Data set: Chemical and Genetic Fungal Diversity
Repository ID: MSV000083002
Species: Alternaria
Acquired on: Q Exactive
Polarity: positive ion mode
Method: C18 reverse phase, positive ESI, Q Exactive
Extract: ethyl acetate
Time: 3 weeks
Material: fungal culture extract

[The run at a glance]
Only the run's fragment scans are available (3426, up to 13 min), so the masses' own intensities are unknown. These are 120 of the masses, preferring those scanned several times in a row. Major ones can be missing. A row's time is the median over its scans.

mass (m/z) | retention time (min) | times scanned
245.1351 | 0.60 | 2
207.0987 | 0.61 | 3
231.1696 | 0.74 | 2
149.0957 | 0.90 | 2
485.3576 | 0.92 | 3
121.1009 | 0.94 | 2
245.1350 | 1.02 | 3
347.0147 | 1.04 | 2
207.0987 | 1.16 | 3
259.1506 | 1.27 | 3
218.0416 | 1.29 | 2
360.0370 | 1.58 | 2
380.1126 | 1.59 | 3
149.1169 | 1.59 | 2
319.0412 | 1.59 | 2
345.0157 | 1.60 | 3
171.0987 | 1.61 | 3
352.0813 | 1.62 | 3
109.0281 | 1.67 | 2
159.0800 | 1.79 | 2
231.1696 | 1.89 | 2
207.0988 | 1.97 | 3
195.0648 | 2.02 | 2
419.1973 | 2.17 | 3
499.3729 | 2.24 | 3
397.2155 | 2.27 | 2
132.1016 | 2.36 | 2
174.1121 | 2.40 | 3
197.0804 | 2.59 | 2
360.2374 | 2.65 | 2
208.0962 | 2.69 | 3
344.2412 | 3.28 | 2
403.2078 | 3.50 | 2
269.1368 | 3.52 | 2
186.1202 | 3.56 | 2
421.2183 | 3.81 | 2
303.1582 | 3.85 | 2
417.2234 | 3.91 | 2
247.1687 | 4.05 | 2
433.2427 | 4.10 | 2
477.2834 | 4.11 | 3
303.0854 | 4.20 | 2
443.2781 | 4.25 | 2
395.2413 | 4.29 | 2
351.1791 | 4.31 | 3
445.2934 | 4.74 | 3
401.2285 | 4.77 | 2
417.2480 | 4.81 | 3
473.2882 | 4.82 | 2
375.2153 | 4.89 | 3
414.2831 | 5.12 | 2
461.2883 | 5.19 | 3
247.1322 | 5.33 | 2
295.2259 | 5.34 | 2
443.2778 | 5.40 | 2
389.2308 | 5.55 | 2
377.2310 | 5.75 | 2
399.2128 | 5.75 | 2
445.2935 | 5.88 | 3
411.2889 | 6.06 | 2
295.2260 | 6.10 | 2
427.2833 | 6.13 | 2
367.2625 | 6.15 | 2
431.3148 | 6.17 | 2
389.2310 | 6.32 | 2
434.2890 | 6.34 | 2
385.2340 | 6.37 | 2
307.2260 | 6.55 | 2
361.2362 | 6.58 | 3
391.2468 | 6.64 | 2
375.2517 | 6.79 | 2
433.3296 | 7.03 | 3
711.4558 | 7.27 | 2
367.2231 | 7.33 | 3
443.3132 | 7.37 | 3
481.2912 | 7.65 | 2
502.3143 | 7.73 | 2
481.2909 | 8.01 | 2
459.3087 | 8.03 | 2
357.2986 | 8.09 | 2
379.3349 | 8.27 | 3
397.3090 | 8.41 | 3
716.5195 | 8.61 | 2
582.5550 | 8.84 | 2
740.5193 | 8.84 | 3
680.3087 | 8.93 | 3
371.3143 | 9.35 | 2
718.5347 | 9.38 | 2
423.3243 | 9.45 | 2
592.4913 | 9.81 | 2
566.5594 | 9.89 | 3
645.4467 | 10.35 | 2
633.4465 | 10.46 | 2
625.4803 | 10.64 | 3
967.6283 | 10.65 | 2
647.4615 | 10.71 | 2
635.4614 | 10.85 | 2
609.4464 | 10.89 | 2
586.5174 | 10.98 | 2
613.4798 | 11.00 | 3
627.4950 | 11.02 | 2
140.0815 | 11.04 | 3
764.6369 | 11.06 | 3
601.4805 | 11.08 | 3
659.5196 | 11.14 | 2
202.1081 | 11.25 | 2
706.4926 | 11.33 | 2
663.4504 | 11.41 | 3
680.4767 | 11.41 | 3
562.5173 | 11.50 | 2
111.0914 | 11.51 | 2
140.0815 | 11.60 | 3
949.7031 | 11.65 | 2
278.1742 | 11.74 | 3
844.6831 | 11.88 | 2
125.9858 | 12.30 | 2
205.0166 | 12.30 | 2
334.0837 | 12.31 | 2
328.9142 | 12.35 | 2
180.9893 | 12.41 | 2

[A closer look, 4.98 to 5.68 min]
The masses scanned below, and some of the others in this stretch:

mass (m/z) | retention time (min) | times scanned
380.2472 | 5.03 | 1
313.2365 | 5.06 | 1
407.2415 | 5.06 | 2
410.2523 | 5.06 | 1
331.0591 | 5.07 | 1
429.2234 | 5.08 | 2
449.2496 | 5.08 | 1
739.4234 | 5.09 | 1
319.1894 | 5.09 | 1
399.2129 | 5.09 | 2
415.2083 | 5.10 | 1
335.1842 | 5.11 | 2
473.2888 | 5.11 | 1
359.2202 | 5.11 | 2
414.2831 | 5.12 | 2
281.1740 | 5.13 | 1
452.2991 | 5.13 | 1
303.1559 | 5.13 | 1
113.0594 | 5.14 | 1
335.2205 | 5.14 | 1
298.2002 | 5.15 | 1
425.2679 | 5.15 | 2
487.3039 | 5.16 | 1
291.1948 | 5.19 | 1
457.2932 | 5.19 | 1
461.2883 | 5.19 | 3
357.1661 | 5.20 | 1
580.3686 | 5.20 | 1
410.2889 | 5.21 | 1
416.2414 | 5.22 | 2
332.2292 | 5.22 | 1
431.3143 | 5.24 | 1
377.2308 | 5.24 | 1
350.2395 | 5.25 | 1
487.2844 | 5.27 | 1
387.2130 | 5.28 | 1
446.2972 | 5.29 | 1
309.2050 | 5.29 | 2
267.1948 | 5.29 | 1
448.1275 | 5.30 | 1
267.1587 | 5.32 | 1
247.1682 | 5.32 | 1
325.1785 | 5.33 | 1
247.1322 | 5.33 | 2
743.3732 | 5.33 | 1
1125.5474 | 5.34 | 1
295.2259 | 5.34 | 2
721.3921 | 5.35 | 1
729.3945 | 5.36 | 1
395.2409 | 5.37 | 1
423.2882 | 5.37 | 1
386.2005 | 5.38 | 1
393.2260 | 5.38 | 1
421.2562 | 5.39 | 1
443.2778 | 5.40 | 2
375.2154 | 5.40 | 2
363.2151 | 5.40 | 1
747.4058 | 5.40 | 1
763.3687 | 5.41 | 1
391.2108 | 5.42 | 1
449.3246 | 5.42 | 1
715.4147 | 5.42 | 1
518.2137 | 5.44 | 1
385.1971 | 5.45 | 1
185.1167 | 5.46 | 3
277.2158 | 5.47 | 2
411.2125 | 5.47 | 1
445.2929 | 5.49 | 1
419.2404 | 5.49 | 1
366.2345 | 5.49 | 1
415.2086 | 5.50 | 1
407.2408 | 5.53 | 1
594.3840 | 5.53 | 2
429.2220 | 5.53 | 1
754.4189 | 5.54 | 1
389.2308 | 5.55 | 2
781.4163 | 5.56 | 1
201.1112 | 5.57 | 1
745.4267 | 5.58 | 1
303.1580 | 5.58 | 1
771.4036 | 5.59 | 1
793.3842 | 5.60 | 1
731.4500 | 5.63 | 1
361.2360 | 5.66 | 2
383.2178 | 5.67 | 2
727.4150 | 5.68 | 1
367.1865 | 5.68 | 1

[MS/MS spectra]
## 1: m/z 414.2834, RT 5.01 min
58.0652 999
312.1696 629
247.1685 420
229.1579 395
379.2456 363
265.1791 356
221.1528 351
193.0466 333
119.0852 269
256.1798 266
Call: Ion formula probably C22H40NO6+. (p = 0.76).
Peak assignments:
- 265.1791: C16H25O3+ (loss of C6H15NO3)
- 221.1528: C14H21O2+ (loss of C8H19NO4)
- 119.0852: C9H11+

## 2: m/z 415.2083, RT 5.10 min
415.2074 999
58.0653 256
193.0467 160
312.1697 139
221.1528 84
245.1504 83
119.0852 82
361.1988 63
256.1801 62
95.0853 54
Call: C22H32NaO6+; most likely C22H32O6 as [M+Na]+. No structure assigned. A better scan would help confirm this. (p = 0.86).
Peak assignments:
- 415.2074: C22H32NaO6+ precursor
- 312.1697: C18H25NaO3+•
- 245.1504: C14H22NaO2+ (loss of C8H10O4)
- 221.1528: C14H21O2+ (loss of C8H11NaO4)
- 193.0467: C8H10NaO4+
- 119.0852: C9H11+
- 95.0853: C7H11+

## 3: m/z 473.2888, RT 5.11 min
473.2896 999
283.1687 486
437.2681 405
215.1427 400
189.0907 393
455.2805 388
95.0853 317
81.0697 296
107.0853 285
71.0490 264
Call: Losses from the precursor: 2 H2O to 437.2681. Low-mass fragments fit 107.0853 C8H11+, 95.0853 C7H11+, 81.0697 C6H9+, 71.0490 C4H7O+. No formula scored well. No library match.

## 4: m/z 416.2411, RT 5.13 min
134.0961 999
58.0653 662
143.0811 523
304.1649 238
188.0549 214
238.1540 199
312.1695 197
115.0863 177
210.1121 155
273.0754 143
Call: C24H34NO5+; most likely C24H33NO5 as [M+H]+. No structure assigned. (p = 0.89).
Peak assignments:
- 273.0754: C15H13O5+ (loss of C9H21N)
- 210.1121: C11H16NO3+
- 188.0549: C7H10NO5+
- 134.0961: C9H12N+
- 58.0653: C3H8N+

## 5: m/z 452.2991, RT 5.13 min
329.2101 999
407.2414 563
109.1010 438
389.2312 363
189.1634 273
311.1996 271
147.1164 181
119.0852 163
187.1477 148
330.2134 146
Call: C25H42NO6+; most likely C25H38O6 as [M+NH4]+. No structure assigned. (p = 0.81).
Peak assignments:
- 407.2414: C23H35O6+ (loss of C2H7N)
- 389.2312: C23H33O5+
- 189.1634: C14H21+
- 187.1477: C14H19+
- 147.1164: C11H15+
- 119.0852: C9H11+
- 109.1010: C8H13+

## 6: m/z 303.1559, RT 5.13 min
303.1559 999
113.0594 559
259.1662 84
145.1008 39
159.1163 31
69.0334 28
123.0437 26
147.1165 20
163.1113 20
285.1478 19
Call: [M+Na]+ of C16H24O4; best candidate, uncertain: CC1CCCC=CC2CC(O)CC2C(O)C=CC(=O)O1. (p = 0.70).
Ranked candidates for C16H24O4 [M+Na]+:
- CC1CCCC=CC2CC(O)CC2C(O)C=CC(=O)O1 (0.70)
- CC1CCC2C(C)C(=O)OC34CC23C1CCC(C)(O)O4 (0.07)
- none of these (0.23)
Peak assignments:
- 303.1559: C16H24NaO4+ precursor
- 259.1662: C15H24NaO2+ (loss of CO2)
- 159.1163: C12H15+ (loss of C4H9NaO4)
- 145.1008: C11H13+ (loss of C5H11NaO4)
- 123.0437: C7H7O2+ (loss of C9H17NaO2)
- 113.0594: C6H9O2+ (loss of C10H15NaO2)
- 69.0334: C4H5O+

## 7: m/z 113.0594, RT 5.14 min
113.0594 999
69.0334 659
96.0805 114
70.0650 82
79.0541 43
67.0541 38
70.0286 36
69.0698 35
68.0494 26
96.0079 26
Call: Low-mass fragments fit 79.0541 C6H7+, 70.0286 C3H4NO+, 69.0698 C5H9+, 69.0334 C4H5O+, 67.0541 C5H7+. No formula scored well. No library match.

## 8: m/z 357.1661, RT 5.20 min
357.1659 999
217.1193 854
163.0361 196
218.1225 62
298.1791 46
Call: C19H26NaO5+; most likely C19H26O5 as [M+Na]+. No structure assigned. (p = 0.89).
Peak assignments:
- 357.1659: C19H26NaO5+ precursor
- 217.1193: C12H18NaO2+ (loss of C7H8O3)
- 163.0361: C7H8NaO3+ (loss of C12H18O2)

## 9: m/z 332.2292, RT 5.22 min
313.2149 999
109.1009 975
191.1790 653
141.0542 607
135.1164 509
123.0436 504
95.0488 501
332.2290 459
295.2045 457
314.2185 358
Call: C21H31O3+; most likely C21H30O3 as [M+H]+. No structure assigned. What was isolated is the M+1 isotope of that ion. (p = 0.76)

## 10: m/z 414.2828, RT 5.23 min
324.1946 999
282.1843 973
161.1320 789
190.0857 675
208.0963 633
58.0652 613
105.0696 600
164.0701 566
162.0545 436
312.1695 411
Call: Ion formula probably C22H40NO6+. A better scan would help confirm this. (p = 0.74).
Peak assignments:
- 282.1843: C19H24NO+
- 208.0963: C11H14NO3+
- 190.0857: C11H12NO2+
- 164.0701: C9H10NO2+
- 162.0545: C9H8NO2+
- 161.1320: C12H17+
- 105.0696: C8H9+

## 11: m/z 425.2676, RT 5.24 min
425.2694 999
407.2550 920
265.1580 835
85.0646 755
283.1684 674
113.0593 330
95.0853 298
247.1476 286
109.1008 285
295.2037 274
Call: Ion formula probably C27H37O4+. (p = 0.83).
Peak assignments:
- 425.2694: C27H37O4+ precursor
- 283.1684: C19H23O2+ (loss of C8H14O2)
- 265.1580: C19H21O+ (loss of C8H16O3)
- 247.1476: C19H19+ (loss of C8H18O4)
- 113.0593: C6H9O2+
- 109.1008: C8H13+
- 95.0853: C7H11+
- 85.0646: C5H9O+

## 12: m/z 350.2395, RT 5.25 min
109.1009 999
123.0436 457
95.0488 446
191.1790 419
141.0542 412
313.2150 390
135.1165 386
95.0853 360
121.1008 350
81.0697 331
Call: C21H33O4+; most likely C21H32O4 as [M+H]+. No structure assigned. What was isolated is the M+1 isotope of that ion. (p = 0.74)

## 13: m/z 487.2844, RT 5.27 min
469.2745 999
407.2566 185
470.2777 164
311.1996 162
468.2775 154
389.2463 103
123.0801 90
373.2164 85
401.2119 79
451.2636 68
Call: Losses from the precursor: H2O to 469.2745. Low-mass fragments fit 123.0801 C8H11O+. No formula scored well. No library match.

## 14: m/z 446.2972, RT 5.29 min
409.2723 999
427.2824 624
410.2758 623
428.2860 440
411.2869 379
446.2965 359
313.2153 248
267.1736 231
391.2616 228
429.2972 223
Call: C27H41O5+; most likely C27H40O5 as [M+H]+. No structure assigned. What was isolated is the M+1 isotope of that ion. (p = 0.78)

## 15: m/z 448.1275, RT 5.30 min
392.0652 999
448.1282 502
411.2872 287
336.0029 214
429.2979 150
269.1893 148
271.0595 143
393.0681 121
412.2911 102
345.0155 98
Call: Losses from the precursor: C4H8 to 392.0652. Candidate ion formulas, none certain: C18H28NO8P2+, score 0.21. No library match.

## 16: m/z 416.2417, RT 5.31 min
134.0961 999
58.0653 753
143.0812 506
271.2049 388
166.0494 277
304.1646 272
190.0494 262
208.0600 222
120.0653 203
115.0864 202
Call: C24H34NO5+; most likely C24H33NO5 as [M+H]+. No structure assigned. A better scan would help confirm this. (p = 0.78).
Peak assignments:
- 271.2049: C19H27O+ (loss of C5H7NO4)
- 208.0600: C10H10NO4+
- 190.0494: C10H8NO3+
- 166.0494: C8H8NO3+
- 134.0961: C9H12N+
- 120.0653: C4H10NO3+
- 58.0653: C3H8N+

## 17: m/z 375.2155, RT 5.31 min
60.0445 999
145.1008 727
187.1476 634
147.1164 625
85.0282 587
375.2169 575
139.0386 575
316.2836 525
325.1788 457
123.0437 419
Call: Ion formula C22H31O5+; adduct and structure open. (p = 1.00).
Peak assignments:
- 375.2169: C22H31O5+ precursor
- 325.1788: C21H25O3+
- 187.1476: C14H19+ (loss of C8H12O5)
- 147.1164: C11H15+
- 145.1008: C11H13+
- 139.0386: C7H7O3+
- 123.0437: C7H7O2+
- 85.0282: C4H5O2+

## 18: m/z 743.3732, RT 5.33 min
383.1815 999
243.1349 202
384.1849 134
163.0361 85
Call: Ion formula probably C42H56NaO10+. (p = 0.87).
Peak assignments:
- 383.1815: C21H28NaO5+
- 243.1349: C14H20NaO2+
- 163.0361: C7H8NaO3+

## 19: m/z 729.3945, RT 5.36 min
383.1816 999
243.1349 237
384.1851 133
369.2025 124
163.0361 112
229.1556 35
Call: Ion formula probably C42H58NaO9+. Another ion of the same compound would help confirm this. (p = 0.81).
Peak assignments:
- 383.1816: C21H28NaO5+
- 369.2025: C21H30NaO4+
- 243.1349: C14H20NaO2+
- 163.0361: C7H8NaO3+

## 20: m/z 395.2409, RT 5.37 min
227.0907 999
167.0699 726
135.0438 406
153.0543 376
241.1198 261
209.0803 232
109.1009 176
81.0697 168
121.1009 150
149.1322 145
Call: Ion formula probably C22H35O6+. (p = 0.63).
Peak assignments:
- 227.0907: C11H15O5+ (loss of C11H20O)
- 209.0803: C11H13O4+ (loss of C11H22O2)
- 167.0699: C9H11O3+
- 153.0543: C8H9O3+
- 149.1322: C11H17+
- 135.0438: C8H7O2+
- 109.1009: C8H13+
- 81.0697: C6H9+

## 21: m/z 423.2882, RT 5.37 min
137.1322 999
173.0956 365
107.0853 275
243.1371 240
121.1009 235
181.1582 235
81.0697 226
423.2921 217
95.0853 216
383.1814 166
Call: Ion formula probably C28H39O3+. (p = 0.81).
Peak assignments:
- 423.2921: C28H39O3+ precursor
- 243.1371: C16H19O2+ (loss of C12H20O)
- 181.1582: C12H21O+
- 173.0956: C12H13O+
- 137.1322: C10H17+
- 107.0853: C8H11+
- 95.0853: C7H11+
- 81.0697: C6H9+

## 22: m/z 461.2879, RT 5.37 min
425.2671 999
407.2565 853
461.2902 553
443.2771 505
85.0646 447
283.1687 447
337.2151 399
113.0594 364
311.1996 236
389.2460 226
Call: C27H41O6+; most likely C27H40O6 as [M+H]+. No structure assigned. (p = 0.75).
Peak assignments:
- 461.2902: C27H41O6+ precursor
- 443.2771: C27H39O5+ (loss of H2O)
- 425.2671: C27H37O4+ (loss of 2 H2O)
- 407.2565: C27H35O3+ (loss of 3 H2O)
- 389.2460: C27H33O2+
- 311.1996: C21H27O2+ (loss of C6H14O4)
- 283.1687: C19H23O2+ (loss of C8H18O4)
- 113.0594: C6H9O2+
- 85.0646: C5H9O+

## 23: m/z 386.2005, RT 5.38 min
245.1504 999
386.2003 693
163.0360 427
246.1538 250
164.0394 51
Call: C21H30NaO5+; most likely C21H30O5 as [M+Na]+. No structure assigned. What was isolated is the M+1 isotope of that ion. (p = 0.79)

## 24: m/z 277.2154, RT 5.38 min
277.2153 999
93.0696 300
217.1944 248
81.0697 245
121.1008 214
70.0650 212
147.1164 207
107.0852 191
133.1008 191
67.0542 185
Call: Losses from the precursor: C2H4O2 to 217.1944. Low-mass fragments fit 147.1164 C11H15+, 133.1008 C10H13+, 107.0852 C8H11+, 93.0696 C7H9+, 81.0697 C6H9+, 70.0650 C4H8N+, 67.0542 C5H7+. Often a marker: 70.0650 (proline immonium); isomers are possible. No formula scored well. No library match.

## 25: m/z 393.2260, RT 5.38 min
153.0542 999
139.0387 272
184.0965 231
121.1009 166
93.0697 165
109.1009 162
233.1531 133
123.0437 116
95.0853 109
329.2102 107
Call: Ion formula C22H33O6+; adduct and structure open. (p = 1.00).
Peak assignments:
- 329.2102: C21H29O3+ (loss of CH2O2 + H2O)
- 233.1531: C15H21O2+ (loss of C7H12O4)
- 153.0542: C8H9O3+
- 139.0387: C7H7O3+
- 123.0437: C7H7O2+
- 109.1009: C8H13+
- 95.0853: C7H11+
- 93.0697: C7H9+

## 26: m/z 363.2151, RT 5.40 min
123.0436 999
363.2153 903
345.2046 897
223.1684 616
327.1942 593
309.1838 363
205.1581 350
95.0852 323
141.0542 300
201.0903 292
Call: C21H31O5+; most likely C21H30O5 as [M+H]+. No structure assigned. (p = 0.97). Likely class: Prenol lipids.
Ranked candidates for C21H30O5 [M+H]+:
- Tricycloalternarene K, CC(CCCC(C)C1=CCC2(C)OC3=C(CC12)C(=O)CCC3O)C(=O)O (0.08)
- CC(CCCC(C)C1=CCC2(C)OC3=C(CC12)C(=O)C(O)CC3)C(=O)O (0.04)
- CC(C=O)=CCCC(C)C1=CCC(C)(O)C1CC1=C(O)CCC(O)C1=O (0.03)
- none of these (0.85)
Peak assignments:
- 363.2153: C21H31O5+ precursor
- 345.2046: C21H29O4+ (loss of H2O)
- 327.1942: C21H27O3+ (loss of 2 H2O)
- 309.1838: C21H25O2+ (loss of 3 H2O)
- 223.1684: C14H23O2+ (loss of C7H8O3)
- 205.1581: C14H21O+ (loss of C7H10O4)
- 201.0903: C13H13O2+ (loss of C8H18O3)
- 141.0542: C7H9O3+
- 123.0436: C7H7O2+
- 95.0852: C7H11+

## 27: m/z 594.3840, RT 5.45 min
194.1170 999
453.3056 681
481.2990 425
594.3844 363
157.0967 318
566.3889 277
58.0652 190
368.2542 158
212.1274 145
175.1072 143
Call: C30H52N5O7+; most likely C30H51N5O7 as [M+H]+. No structure assigned. (p = 1.00). Likely class: Peptidomimetics.
Ranked candidates for C30H51N5O7 [M+H]+:
- Destruxin B, CCC(C)C1N=C(O)C2CCCN2C(=O)C(CC(C)C)OC(=O)CCN=C(O)C(C)N(C)C(=O)C(C(C)C)N(C)C1=O (0.11)
- Bursaphelocide-B, CCC(C)C1N=C(O)C2CCCN2C(=O)C(C(C)CC)OC(=O)CCN=C(O)C(C)N(C)C(=O)C(C(C)C)N(C)C1=O (0.04)
- none of these (0.85)
Peak assignments:
- 594.3844: C30H52N5O7+ precursor
- 566.3889: C29H52N5O6+ (loss of CO)
- 453.3056: C23H41N4O5+ (loss of C7H11NO2)
- 368.2542: C19H34N3O4+
- 212.1274: C11H18NO3+
- 194.1170: C11H16NO2+
- 175.1072: C7H15N2O3+
- 157.0967: C7H13N2O2+
- 58.0652: C3H8N+

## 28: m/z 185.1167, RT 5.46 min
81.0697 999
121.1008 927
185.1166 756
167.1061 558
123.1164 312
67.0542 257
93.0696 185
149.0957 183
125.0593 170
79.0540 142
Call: C10H17O3+; most likely C10H16O3 as [M+H]+. No structure assigned. (p = 0.94).
Peak assignments:
- 185.1166: C10H17O3+ precursor
- 167.1061: C10H15O2+ (loss of H2O)
- 149.0957: C10H13O+ (loss of 2 H2O)
- 125.0593: C7H9O2+ (loss of C3H8O)
- 123.1164: C9H15+ (loss of CH2O3)
- 93.0696: C7H9+ (loss of C3H8O3)
- 81.0697: C6H9+ (loss of C4H8O3)
- 79.0540: C6H7+ (loss of C4H10O3)
- 67.0542: C5H7+ (loss of C5H10O3)

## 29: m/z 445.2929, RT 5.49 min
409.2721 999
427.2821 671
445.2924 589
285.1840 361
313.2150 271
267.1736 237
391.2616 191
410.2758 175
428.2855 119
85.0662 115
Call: Ion formula C27H41O5+; adduct and structure open. (p = 1.00).
Peak assignments:
- 445.2924: C27H41O5+ precursor
- 427.2821: C27H39O4+ (loss of H2O)
- 409.2721: C27H37O3+ (loss of 2 H2O)
- 391.2616: C27H35O2+ (loss of 3 H2O)
- 313.2150: C21H29O2+ (loss of C6H12O3)
- 285.1840: C19H25O2+ (loss of C8H16O3)
- 267.1736: C19H23O+ (loss of C8H18O4)

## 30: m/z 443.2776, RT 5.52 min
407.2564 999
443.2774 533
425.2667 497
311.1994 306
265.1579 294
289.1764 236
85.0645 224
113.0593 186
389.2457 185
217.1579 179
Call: Ion formula C27H39O5+; adduct and structure open. (p = 1.00).
Peak assignments:
- 443.2774: C27H39O5+ precursor
- 425.2667: C27H37O4+ (loss of H2O)
- 407.2564: C27H35O3+ (loss of 2 H2O)
- 389.2457: C27H33O2+ (loss of 3 H2O)
- 311.1994: C21H27O2+ (loss of C6H12O3)
- 265.1579: C19H21O+ (loss of C8H18O4)
- 217.1579: C15H21O+
- 113.0593: C6H9O2+
- 85.0645: C5H9O+

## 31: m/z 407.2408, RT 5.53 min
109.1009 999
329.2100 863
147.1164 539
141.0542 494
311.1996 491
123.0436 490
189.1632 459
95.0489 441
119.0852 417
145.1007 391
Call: C23H35O6+; most likely C23H34O6 as [M+H]+. No structure assigned. (p = 0.93).
Peak assignments:
- 329.2100: C21H29O3+ (loss of C2H6O3)
- 311.1996: C21H27O2+
- 189.1632: C14H21+
- 147.1164: C11H15+
- 145.1007: C11H13+
- 141.0542: C7H9O3+
- 123.0436: C7H7O2+
- 119.0852: C9H11+
- 109.1009: C8H13+
- 95.0489: C6H7O+

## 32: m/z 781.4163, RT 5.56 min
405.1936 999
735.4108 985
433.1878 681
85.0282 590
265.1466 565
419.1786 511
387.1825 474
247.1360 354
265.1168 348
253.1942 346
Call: Losses from the precursor: CH2O2 to 735.4108. Low-mass fragments fit 85.0282 C4H5O2+. No formula scored well. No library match.

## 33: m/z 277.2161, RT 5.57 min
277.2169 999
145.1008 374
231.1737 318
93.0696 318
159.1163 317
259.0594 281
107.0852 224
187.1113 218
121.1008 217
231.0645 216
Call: Ion formula C18H29O2+; adduct and structure open. (p = 1.00).
Peak assignments:
- 277.2169: C18H29O2+ precursor
- 231.1737: C16H23O+ (loss of C2H6O)
- 159.1163: C12H15+ (loss of C6H14O2)
- 145.1008: C11H13+ (loss of C7H16O2)
- 107.0852: C8H11+ (loss of C10H18O2)
- 93.0696: C7H9+ (loss of C11H20O2)

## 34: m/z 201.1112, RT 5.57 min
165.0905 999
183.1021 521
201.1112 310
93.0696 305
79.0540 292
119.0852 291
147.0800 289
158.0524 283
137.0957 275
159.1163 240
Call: C10H17O4+; most likely C10H16O4 as [M+H]+. No structure assigned. (p = 0.93).
Peak assignments:
- 201.1112: C10H17O4+ precursor
- 183.1021: C10H15O3+ (loss of H2O)
- 165.0905: C10H13O2+ (loss of 2 H2O)
- 147.0800: C10H11O+ (loss of 3 H2O)
- 137.0957: C9H13O+ (loss of CH2O2 + H2O)
- 119.0852: C9H11+
- 93.0696: C7H9+ (loss of C3H8O4)
- 79.0540: C6H7+ (loss of C4H10O4)

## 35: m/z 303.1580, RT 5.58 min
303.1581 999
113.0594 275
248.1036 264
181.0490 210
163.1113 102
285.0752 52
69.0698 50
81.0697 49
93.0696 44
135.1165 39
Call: C18H23O4+; most likely C18H22O4 as [M+H]+. No structure assigned. (p = 0.86).
Ranked candidates for C18H22O4 [M+H]+:
- Solanapyrone A, COc1cc(C2C(C)C=CC3CCCCC32)oc(=O)c1C=O (0.15)
- prosolanapyrone III, CC=CC=CCCCCC=Cc1cc(OC)c(C=O)c(=O)o1 (0.10)
- C=C1CCC(=C(C)C)CC1CC1=C(O)C(=O)C(OC)=CC1=O (0.04)
- none of these (0.71)
Peak assignments:
- 303.1581: C18H23O4+ precursor
- 248.1036: C14H16O4+•
- 181.0490: C9H9O4+ (loss of C9H14)
- 163.1113: C11H15O+ (loss of C7H8O3)
- 135.1165: C10H15+ (loss of C8H8O4)
- 113.0594: C6H9O2+ (loss of C12H14O2)
- 93.0696: C7H9+
- 81.0697: C6H9+
- 69.0698: C5H9+

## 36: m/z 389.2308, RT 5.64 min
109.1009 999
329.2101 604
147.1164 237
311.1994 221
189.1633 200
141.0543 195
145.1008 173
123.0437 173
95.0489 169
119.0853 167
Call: Comes out with scan 31, and together they fit one molecule, C23H34O6, as [M+H]+ there and [M+H-H2O]+ here. The ion is then C23H33O5+.
Ranked candidates for C23H32O5 [M+H]+:
- Tricycloalternarene b, CC(=O)OCC(C)=CCCC(C)C1=CCC2(C)OC3=C(CC12)C(=O)C(O)CC3 (0.11)
- CC(=O)OC(C)(C)C=CCC(C)C1=CCC2(C)OC3=C(CC12)C(=O)C(O)CC3 (in silico) (0.04)
- CC(=O)OCC(C)=CCCC(C)C1=CCC2(C)OC3=C(CC12)C(=O)CCC3O (in silico) (0.04)
- none of these (0.81)
Peak assignments:
- 329.2101: C21H29O3+ (loss of C2H4O2)
- 311.1994: C21H27O2+ (loss of C2H6O3)
- 189.1633: C14H21+
- 147.1164: C11H15+
- 145.1008: C11H13+
- 141.0543: C7H9O3+
- 123.0437: C7H7O2+
- 119.0853: C9H11+
- 109.1009: C8H13+
- 95.0489: C6H7O+

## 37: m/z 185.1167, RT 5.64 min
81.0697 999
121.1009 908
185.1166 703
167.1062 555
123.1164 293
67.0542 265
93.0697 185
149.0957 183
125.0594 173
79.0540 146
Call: C10H17O3+; most likely C10H16O3 as [M+H]+. No structure assigned. (p = 0.94).
Peak assignments:
- 185.1166: C10H17O3+ precursor
- 167.1062: C10H15O2+ (loss of H2O)
- 149.0957: C10H13O+ (loss of 2 H2O)
- 125.0594: C7H9O2+ (loss of C3H8O)
- 123.1164: C9H15+ (loss of CH2O3)
- 93.0697: C7H9+ (loss of C3H8O3)
- 81.0697: C6H9+ (loss of C4H8O3)
- 79.0540: C6H7+ (loss of C4H10O3)
- 67.0542: C5H7+ (loss of C5H10O3)

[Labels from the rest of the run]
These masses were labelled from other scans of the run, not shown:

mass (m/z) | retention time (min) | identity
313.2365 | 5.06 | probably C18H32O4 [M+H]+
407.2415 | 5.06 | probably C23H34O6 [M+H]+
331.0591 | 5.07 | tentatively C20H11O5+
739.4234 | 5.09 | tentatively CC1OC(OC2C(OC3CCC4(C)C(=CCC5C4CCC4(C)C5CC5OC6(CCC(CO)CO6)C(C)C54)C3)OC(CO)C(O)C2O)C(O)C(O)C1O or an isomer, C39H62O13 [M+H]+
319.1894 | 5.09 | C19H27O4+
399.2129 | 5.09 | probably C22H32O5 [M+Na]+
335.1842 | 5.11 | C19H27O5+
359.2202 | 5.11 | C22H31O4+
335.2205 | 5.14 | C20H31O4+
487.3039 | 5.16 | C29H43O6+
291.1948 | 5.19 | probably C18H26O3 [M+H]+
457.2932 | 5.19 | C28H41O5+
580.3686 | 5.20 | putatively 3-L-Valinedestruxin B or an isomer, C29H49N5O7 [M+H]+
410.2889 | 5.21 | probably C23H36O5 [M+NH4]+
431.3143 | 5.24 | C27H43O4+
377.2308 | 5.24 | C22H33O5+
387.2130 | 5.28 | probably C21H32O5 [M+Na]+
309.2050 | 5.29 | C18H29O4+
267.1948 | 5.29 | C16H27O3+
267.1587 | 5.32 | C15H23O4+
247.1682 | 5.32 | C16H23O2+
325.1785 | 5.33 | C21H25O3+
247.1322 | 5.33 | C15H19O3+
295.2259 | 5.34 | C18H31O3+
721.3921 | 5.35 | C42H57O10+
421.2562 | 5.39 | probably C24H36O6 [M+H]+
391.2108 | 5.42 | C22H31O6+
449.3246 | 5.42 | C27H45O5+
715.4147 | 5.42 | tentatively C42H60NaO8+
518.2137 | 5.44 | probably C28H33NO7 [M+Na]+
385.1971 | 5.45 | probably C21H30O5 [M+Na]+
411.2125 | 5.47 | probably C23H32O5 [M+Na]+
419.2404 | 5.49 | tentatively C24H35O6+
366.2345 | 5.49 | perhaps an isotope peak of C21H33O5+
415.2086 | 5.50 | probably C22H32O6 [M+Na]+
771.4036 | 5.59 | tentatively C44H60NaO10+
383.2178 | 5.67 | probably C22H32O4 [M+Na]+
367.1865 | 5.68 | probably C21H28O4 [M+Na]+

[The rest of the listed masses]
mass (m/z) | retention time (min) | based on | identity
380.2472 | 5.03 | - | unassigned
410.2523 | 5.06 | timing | probably [M+NH4]+ of the molecule that gives 415.2083 (C22H32O6)
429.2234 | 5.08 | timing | probably [M+Na]+ of the molecule that gives 407.2415 (C23H34O6)
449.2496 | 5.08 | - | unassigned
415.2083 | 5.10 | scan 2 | probably C22H32O6 [M+Na]+
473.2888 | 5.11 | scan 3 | unassigned
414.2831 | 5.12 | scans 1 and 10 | tentatively C22H40NO6+
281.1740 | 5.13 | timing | probably [M+H]+ of the molecule that gives 303.1559 (tentatively CC1CCCC=CC2CC(O)CC2C(O)C=CC(=O)O1)
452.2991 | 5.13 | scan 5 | probably C25H38O6 [M+NH4]+
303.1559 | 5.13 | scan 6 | tentatively CC1CCCC=CC2CC(O)CC2C(O)C=CC(=O)O1, C16H24O4 [M+Na]+
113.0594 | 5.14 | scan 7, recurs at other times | unassigned (perhaps background, or a peak's tail)
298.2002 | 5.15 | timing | probably [M+NH4]+ of the molecule that gives 303.1559 (tentatively CC1CCCC=CC2CC(O)CC2C(O)C=CC(=O)O1)
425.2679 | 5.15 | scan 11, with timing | probably [M+H-2H2O]+ of the molecule that gives 461.2883 (C27H40O6)
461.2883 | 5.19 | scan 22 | probably C27H40O6 [M+H]+
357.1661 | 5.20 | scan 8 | probably C19H26O5 [M+Na]+
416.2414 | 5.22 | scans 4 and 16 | probably C24H33NO5 [M+H]+
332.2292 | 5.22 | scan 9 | perhaps an isotope peak of C21H31O3+
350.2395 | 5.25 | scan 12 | perhaps an isotope peak of C21H33O4+
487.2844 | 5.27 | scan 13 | unassigned
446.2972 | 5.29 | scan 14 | perhaps an isotope peak of C27H41O5+
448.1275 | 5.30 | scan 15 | unassigned
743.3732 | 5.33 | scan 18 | tentatively C42H56NaO10+
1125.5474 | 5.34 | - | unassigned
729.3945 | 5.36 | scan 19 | tentatively C42H58NaO9+
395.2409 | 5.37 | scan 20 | tentatively C22H35O6+
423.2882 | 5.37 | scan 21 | tentatively C28H39O3+
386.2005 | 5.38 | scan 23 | perhaps an isotope peak of C21H30NaO5+
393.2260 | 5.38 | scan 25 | C22H33O6+
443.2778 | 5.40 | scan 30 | C27H39O5+
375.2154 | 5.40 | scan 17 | C22H31O5+
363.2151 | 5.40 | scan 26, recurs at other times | probably C21H30O5 [M+H]+ (perhaps background, or a peak's tail)
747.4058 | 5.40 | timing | probably [2M+Na]+ of the molecule that gives 385.1971 (C21H30O5)
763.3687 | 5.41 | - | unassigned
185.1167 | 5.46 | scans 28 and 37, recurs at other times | probably C10H16O3 [M+H]+ (perhaps background, or a peak's tail)
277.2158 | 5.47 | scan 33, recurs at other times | C18H29O2+ (perhaps background, or a peak's tail)
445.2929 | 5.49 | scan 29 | C27H41O5+
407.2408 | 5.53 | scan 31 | probably C23H34O6 [M+H]+
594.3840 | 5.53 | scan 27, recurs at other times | probably C30H51N5O7 [M+H]+ (perhaps background, or a peak's tail)
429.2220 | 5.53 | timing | probably [M+Na]+ of the molecule that gives 407.2408 (C23H34O6)
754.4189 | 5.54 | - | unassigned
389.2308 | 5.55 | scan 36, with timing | probably [M+H-H2O]+ of the molecule that gives 407.2408 (C23H34O6)
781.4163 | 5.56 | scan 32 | unassigned
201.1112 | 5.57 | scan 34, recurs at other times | probably C10H16O4 [M+H]+ (perhaps background, or a peak's tail)
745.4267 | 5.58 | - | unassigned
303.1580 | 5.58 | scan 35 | probably C18H22O4 [M+H]+
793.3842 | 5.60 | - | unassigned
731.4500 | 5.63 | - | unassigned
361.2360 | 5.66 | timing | probably [M+H]+ of the molecule that gives 383.2178 (C22H32O4)
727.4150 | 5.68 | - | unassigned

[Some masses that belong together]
- At 5.06 min, 2 masses probably come from one molecule, C23H34O6: 407.2415 [M+H]+ and 429.2234 [M+Na]+.
- At 5.10 min, 2 masses probably come from one molecule, C22H32O6: 415.2083 [M+Na]+ and 410.2523 [M+NH4]+.
- At 5.13 min, 3 masses probably come from one molecule, tentatively CC1CCCC=CC2CC(O)CC2C(O)C=CC(=O)O1 (C16H24O4): 303.1559 [M+Na]+, 281.1740 [M+H]+ and 298.2002 [M+NH4]+.
- At 5.19 min, 2 masses probably come from one molecule, C27H40O6: 461.2883 [M+H]+ and 425.2679 [M+H-2H2O]+.
- At 5.45 min, 2 masses probably come from one molecule, C21H30O5: 385.1971 [M+Na]+ and 747.4058 [2M+Na]+.
- At 5.53 min, 3 masses probably come from one molecule, C23H34O6: 407.2408 [M+H]+, 429.2220 [M+Na]+ and 389.2308 [M+H-H2O]+.
- At 5.67 min, 2 masses probably come from one molecule, C22H32O4: 383.2178 [M+Na]+ and 361.2360 [M+H]+.